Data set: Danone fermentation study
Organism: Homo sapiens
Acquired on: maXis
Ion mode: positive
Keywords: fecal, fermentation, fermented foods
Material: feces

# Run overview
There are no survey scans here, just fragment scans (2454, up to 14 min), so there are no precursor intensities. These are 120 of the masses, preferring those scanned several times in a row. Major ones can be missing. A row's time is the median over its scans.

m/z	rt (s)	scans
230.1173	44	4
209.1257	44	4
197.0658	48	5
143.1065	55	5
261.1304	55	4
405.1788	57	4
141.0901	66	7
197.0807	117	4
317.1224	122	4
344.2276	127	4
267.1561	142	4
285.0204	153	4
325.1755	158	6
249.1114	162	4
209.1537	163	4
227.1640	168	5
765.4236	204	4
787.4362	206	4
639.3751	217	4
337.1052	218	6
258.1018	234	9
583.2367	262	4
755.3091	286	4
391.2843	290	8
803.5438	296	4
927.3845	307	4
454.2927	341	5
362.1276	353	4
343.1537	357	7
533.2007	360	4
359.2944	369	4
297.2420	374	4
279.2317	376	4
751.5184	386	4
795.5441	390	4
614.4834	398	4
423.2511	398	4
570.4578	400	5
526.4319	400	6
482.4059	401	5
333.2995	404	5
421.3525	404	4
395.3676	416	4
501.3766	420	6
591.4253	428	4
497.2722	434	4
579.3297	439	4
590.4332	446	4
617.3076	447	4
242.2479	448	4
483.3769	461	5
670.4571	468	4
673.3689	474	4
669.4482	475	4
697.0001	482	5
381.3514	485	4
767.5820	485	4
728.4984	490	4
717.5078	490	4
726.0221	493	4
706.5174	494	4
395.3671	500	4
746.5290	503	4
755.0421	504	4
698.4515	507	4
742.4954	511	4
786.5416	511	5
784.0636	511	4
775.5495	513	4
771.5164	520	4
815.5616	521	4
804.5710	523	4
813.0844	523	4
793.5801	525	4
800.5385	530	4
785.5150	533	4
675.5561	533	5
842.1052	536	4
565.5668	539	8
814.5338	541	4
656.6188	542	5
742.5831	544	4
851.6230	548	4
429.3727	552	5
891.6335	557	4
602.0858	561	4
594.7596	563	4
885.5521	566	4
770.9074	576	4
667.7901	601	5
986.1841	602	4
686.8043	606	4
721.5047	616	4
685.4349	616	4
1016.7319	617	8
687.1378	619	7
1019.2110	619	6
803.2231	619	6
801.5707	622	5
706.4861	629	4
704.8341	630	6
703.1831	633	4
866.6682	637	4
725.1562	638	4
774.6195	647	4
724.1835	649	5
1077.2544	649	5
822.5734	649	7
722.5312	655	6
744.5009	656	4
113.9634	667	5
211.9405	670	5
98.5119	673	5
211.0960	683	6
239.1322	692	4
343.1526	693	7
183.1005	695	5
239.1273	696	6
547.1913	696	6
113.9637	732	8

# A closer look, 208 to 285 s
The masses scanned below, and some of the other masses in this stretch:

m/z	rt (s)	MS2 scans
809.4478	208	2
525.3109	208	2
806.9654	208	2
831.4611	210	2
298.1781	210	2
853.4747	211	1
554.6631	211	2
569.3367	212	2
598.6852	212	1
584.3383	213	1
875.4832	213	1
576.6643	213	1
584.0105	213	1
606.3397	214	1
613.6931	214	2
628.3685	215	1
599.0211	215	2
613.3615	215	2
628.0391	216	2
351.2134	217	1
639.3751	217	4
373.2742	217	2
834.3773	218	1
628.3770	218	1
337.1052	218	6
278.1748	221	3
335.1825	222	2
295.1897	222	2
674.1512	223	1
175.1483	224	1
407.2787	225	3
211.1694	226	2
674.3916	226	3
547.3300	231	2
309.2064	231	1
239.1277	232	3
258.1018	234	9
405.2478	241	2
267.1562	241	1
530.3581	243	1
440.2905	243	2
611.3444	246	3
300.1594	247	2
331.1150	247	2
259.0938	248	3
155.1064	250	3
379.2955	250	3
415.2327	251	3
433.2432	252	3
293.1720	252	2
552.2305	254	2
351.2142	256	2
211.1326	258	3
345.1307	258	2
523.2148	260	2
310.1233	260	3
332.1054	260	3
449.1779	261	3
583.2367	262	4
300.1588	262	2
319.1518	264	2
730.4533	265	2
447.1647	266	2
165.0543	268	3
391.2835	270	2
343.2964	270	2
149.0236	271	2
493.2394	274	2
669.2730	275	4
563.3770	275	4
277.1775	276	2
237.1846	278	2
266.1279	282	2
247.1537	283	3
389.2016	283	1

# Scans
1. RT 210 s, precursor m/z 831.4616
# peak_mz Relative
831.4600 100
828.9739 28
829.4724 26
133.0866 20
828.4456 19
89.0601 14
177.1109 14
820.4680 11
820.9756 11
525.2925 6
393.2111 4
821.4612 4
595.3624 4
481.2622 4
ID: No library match. Formula: undetermined. Low-mass fragments fit 133.0866 C6H13O3+, 89.0601 C4H9O2+. Possible markers: 133.0866 (polyethylene glycol unit), 89.0601 (polyethylene glycol unit).

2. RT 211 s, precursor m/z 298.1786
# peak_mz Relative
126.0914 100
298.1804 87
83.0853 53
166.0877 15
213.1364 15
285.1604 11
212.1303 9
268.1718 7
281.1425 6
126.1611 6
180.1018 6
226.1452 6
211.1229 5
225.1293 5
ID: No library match. Formula candidates: C19H24NO2+ 0.19. Low-mass fragments fit 126.0914 C7H12NO+, 83.0853 C6H11+.

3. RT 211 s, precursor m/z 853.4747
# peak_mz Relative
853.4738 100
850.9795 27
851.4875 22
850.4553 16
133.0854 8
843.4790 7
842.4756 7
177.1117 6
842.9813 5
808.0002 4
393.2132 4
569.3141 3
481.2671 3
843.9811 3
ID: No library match. Formula: undetermined.

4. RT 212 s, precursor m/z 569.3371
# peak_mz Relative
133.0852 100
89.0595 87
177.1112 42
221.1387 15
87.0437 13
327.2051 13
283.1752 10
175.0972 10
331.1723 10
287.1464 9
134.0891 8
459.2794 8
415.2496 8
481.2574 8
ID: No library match. Formula: undetermined. Low-mass fragments fit 89.0595 C4H9O2+, 87.0437 C4H7O2+. Possible markers: 89.0595 (polyethylene glycol unit).

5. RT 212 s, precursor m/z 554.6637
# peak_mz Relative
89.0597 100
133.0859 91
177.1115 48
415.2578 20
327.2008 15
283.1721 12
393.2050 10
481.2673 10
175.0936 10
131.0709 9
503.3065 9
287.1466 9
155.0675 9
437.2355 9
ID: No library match. Formula: undetermined. Low-mass fragments fit 133.0859 C6H13O3+, 131.0709 C6H11O3+, 89.0597 C4H9O2+. Possible markers: 133.0859 (polyethylene glycol unit), 89.0597 (polyethylene glycol unit).

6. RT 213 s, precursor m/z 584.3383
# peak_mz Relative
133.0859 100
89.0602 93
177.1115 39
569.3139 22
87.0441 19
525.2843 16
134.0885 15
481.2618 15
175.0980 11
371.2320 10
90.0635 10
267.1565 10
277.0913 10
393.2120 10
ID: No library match. Formula: undetermined. Low-mass fragments fit 133.0859 C6H13O3+, 89.0602 C4H9O2+, 87.0441 C4H7O2+. Possible markers: 133.0859 (polyethylene glycol unit), 89.0602 (polyethylene glycol unit).

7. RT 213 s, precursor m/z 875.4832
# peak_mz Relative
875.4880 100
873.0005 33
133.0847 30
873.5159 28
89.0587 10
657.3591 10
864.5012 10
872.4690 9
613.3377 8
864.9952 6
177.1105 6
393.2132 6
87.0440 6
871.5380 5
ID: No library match. Formula: undetermined. Low-mass fragments fit 89.0587 C4H9O2+, 87.0440 C4H7O2+. Possible markers: 89.0587 (polyethylene glycol unit).

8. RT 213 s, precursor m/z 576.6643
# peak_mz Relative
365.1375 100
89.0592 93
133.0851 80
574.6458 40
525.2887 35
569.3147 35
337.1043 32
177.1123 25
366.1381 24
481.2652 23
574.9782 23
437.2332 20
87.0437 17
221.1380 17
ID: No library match. Formula: undetermined. Low-mass fragments fit 89.0592 C4H9O2+, 87.0437 C4H7O2+. Possible markers: 89.0592 (polyethylene glycol unit).

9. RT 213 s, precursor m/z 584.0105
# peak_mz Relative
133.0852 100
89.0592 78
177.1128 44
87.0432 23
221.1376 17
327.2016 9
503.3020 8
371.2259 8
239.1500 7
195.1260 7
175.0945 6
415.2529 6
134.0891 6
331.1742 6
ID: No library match. Formula: undetermined. Low-mass fragments fit 89.0592 C4H9O2+, 87.0432 C4H7O2+. Possible markers: 89.0592 (polyethylene glycol unit).

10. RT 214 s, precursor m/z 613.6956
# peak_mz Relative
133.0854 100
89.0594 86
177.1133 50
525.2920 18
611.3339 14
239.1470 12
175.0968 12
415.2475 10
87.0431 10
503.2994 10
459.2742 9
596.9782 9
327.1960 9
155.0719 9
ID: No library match. Formula: undetermined. Low-mass fragments fit 89.0594 C4H9O2+, 87.0431 C4H7O2+. Possible markers: 89.0594 (polyethylene glycol unit).

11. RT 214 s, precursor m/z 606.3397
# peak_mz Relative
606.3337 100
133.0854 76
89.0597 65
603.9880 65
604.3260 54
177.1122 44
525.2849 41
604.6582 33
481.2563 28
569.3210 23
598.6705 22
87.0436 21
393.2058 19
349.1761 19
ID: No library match. Formula: undetermined. Low-mass fragments fit 89.0597 C4H9O2+, 87.0436 C4H7O2+. Possible markers: 89.0597 (polyethylene glycol unit).

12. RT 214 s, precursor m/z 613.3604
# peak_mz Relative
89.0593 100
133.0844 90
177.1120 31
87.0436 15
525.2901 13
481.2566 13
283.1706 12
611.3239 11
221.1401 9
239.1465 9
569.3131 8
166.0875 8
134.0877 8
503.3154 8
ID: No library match. Formula: undetermined. Low-mass fragments fit 89.0593 C4H9O2+, 87.0436 C4H7O2+. Possible markers: 89.0593 (polyethylene glycol unit).

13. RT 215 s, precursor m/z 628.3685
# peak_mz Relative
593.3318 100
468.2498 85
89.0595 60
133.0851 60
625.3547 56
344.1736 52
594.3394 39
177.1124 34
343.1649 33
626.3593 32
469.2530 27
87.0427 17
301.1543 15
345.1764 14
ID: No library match. Formula: undetermined. Mass differences fit H2O + NH3 to 593.3318. Low-mass fragments fit 89.0595 C4H9O2+. Possible markers: 89.0595 (polyethylene glycol unit).

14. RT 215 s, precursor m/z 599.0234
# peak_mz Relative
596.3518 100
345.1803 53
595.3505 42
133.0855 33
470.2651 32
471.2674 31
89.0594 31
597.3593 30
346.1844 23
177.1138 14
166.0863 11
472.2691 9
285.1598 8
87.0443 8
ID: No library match. Formula: undetermined. Low-mass fragments fit 89.0594 C4H9O2+, 87.0443 C4H7O2+. Possible markers: 89.0594 (polyethylene glycol unit).

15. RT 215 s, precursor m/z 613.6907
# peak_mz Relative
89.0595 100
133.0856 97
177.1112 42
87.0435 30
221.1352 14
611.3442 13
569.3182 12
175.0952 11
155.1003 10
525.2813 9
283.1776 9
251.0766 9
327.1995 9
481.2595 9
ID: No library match. Formula: undetermined. Low-mass fragments fit 89.0595 C4H9O2+, 87.0435 C4H7O2+. Possible markers: 89.0595 (polyethylene glycol unit).

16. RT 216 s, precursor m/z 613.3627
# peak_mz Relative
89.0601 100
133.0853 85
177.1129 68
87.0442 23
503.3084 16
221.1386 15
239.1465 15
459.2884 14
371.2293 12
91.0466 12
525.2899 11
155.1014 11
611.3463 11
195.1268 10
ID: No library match. Formula: undetermined. Low-mass fragments fit 89.0601 C4H9O2+, 87.0442 C4H7O2+. Possible markers: 89.0601 (polyethylene glycol unit).

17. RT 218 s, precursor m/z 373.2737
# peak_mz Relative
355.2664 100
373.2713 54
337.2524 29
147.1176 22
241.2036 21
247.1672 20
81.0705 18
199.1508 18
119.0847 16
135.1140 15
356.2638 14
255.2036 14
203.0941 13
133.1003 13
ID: Composition C24H37O3+; not identified further.

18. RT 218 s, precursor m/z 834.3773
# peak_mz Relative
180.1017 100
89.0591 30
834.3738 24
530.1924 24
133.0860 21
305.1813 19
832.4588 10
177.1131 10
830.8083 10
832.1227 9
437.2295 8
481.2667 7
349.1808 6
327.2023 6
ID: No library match. Formula: undetermined. Low-mass fragments fit 133.0860 C6H13O3+, 89.0591 C4H9O2+. Possible markers: 133.0860 (polyethylene glycol unit), 89.0591 (polyethylene glycol unit).

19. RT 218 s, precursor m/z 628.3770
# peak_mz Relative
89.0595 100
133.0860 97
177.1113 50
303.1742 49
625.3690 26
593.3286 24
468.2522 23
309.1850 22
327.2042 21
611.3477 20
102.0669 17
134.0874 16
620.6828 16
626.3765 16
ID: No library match. Formula: undetermined. Mass differences fit NH3 to 611.3477. Low-mass fragments fit 133.0860 C6H13O3+, 89.0595 C4H9O2+. Possible markers: 133.0860 (polyethylene glycol unit), 89.0595 (polyethylene glycol unit).

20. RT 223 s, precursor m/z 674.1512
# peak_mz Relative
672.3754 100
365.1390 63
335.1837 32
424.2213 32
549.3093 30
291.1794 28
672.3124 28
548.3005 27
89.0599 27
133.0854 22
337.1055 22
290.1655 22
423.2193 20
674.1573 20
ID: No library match. Formula: undetermined. Low-mass fragments fit 89.0599 C4H9O2+. Possible markers: 89.0599 (polyethylene glycol unit).

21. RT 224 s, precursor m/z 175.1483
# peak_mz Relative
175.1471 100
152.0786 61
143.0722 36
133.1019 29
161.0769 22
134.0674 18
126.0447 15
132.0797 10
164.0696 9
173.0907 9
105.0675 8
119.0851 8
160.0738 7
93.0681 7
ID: Composition C13H19+; not identified further. This ion alone may not settle the call. Much of the strong signal is not assigned to this ion.

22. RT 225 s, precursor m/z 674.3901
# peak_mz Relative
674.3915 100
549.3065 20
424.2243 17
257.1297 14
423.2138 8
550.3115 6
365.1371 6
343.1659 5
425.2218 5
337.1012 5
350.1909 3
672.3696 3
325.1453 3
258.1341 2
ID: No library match. Formula: undetermined.

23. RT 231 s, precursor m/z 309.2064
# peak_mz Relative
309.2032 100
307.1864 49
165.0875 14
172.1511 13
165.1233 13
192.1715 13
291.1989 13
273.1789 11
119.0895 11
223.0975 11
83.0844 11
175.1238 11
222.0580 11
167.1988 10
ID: Ion formula probably C18H29O4+. This scan alone may not settle the call.

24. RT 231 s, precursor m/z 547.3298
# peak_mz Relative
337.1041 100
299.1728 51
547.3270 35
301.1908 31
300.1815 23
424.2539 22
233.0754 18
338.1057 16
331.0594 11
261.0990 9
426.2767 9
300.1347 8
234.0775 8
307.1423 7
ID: Ion C32H43N4O4+, likely [M+H]+ of C32H42N4O4; structure open. This scan alone may not settle the call.
Peaks:
300.1347 C16H18N3O3+
300.1815 C18H24N2O2+•
301.1908 C18H25N2O2+
307.1423 C19H19N2O2+
337.1041 C18H15N3O4+•
547.3270 precursor

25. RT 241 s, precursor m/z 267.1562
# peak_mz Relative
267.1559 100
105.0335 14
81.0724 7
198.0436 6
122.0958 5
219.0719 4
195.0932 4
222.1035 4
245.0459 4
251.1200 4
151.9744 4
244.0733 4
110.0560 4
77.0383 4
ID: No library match. Formula: undetermined. Low-mass fragments fit 122.0958 C8H12N+.

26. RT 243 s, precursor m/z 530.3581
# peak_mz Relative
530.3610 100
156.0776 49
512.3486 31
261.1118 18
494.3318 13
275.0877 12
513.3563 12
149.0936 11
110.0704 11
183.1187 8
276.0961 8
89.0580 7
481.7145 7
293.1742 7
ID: Ion C30H48N3O5+, likely [M+H]+ of C30H47N3O5; structure open. Class: Steroids and steroid derivatives.
Peaks:
110.0704 C5H8N3+
149.0936 C8H11N3+•
261.1118 C15H17O4+
276.0961 C13H14N3O4+
293.1742 C17H25O4+
512.3486 C30H46N3O4+ (H2O lost)
513.3563 C30H47N3O4+•
530.3610 precursor

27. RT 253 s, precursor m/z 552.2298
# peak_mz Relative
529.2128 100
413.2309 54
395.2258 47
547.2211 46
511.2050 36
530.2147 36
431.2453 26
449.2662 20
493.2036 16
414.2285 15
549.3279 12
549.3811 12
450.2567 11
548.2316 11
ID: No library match. Formula: undetermined.

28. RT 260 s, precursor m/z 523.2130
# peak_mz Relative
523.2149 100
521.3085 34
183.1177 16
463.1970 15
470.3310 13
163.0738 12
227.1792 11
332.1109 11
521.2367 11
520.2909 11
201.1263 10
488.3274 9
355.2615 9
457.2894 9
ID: Ion formula probably C24H36NaO11+. This scan alone may not settle the call.

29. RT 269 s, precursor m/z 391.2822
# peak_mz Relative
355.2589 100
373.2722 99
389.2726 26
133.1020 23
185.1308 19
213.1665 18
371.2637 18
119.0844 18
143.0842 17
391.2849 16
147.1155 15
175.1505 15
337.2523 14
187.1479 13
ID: Composition C24H39O4+; not identified further. This scan alone may not settle the call.

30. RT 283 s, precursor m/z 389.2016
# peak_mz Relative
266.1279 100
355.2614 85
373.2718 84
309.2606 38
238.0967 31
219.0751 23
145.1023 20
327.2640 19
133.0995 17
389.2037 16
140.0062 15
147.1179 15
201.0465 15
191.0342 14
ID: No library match. Formula: undetermined.

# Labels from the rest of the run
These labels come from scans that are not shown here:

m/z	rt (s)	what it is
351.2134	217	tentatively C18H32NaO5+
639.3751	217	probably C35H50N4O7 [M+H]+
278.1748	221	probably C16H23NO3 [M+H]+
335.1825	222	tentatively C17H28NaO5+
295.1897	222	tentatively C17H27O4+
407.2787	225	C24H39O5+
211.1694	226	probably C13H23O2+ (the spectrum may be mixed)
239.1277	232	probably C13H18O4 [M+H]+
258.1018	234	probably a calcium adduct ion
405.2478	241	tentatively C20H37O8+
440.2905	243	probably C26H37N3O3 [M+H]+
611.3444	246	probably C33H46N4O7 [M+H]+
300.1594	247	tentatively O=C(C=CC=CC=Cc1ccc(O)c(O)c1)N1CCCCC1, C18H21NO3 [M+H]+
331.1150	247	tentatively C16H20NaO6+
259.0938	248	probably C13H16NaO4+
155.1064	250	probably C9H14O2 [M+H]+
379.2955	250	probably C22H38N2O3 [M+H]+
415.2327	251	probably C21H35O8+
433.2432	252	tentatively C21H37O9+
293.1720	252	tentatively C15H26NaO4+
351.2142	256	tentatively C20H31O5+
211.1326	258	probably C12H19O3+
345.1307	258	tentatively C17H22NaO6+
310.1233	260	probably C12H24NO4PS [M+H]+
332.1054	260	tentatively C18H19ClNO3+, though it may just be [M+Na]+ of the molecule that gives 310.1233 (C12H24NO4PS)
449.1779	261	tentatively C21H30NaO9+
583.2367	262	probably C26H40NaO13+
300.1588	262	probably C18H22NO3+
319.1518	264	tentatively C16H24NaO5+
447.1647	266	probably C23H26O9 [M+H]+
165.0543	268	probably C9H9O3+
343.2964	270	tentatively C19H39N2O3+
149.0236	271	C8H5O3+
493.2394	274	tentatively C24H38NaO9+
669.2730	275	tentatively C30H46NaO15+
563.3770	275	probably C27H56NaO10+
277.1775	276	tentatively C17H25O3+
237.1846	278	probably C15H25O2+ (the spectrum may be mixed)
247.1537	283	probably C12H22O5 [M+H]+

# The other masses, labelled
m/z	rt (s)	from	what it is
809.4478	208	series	probably an ethoxylated polymer, one of a series with steps of C2H4O
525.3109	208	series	probably an ethoxylated polymer, one of a series with steps of C2H4O
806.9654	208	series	probably an ethoxylated polymer, one of a series with steps of C2H4O
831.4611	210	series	probably an ethoxylated polymer, one of a series with steps of C2H4O
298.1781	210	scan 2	not assigned
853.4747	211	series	probably an ethoxylated polymer, one of a series with steps of C2H4O
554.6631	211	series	probably an ethoxylated polymer, one of a series with steps of C2H4O
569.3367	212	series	probably an ethoxylated polymer, one of a series with steps of C2H4O
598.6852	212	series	probably an ethoxylated polymer, one of a series with steps of C2H4O
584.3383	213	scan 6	not assigned
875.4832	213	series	probably an ethoxylated polymer, one of a series with steps of C2H4O
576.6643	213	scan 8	not assigned
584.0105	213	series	probably an ethoxylated polymer, one of a series with steps of C2H4O
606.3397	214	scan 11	not assigned
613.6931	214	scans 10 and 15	not assigned
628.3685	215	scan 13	not assigned
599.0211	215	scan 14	not assigned
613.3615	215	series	probably an ethoxylated polymer, one of a series with steps of C2H4O
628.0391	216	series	probably an ethoxylated polymer, one of a series with steps of C2H4O
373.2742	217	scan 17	probably C24H37O3+
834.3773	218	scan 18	not assigned
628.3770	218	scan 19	not assigned
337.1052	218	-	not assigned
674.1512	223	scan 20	not assigned
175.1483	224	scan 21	probably C13H19+ (the spectrum may be mixed)
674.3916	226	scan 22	not assigned
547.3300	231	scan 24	probably C32H42N4O4 [M+H]+
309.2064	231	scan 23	tentatively C18H29O4+
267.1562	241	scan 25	not assigned
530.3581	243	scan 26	probably C30H47N3O5 [M+H]+
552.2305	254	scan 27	not assigned
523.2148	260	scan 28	tentatively C24H36NaO11+
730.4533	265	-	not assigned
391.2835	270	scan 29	probably C24H39O4+
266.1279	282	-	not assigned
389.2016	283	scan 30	not assigned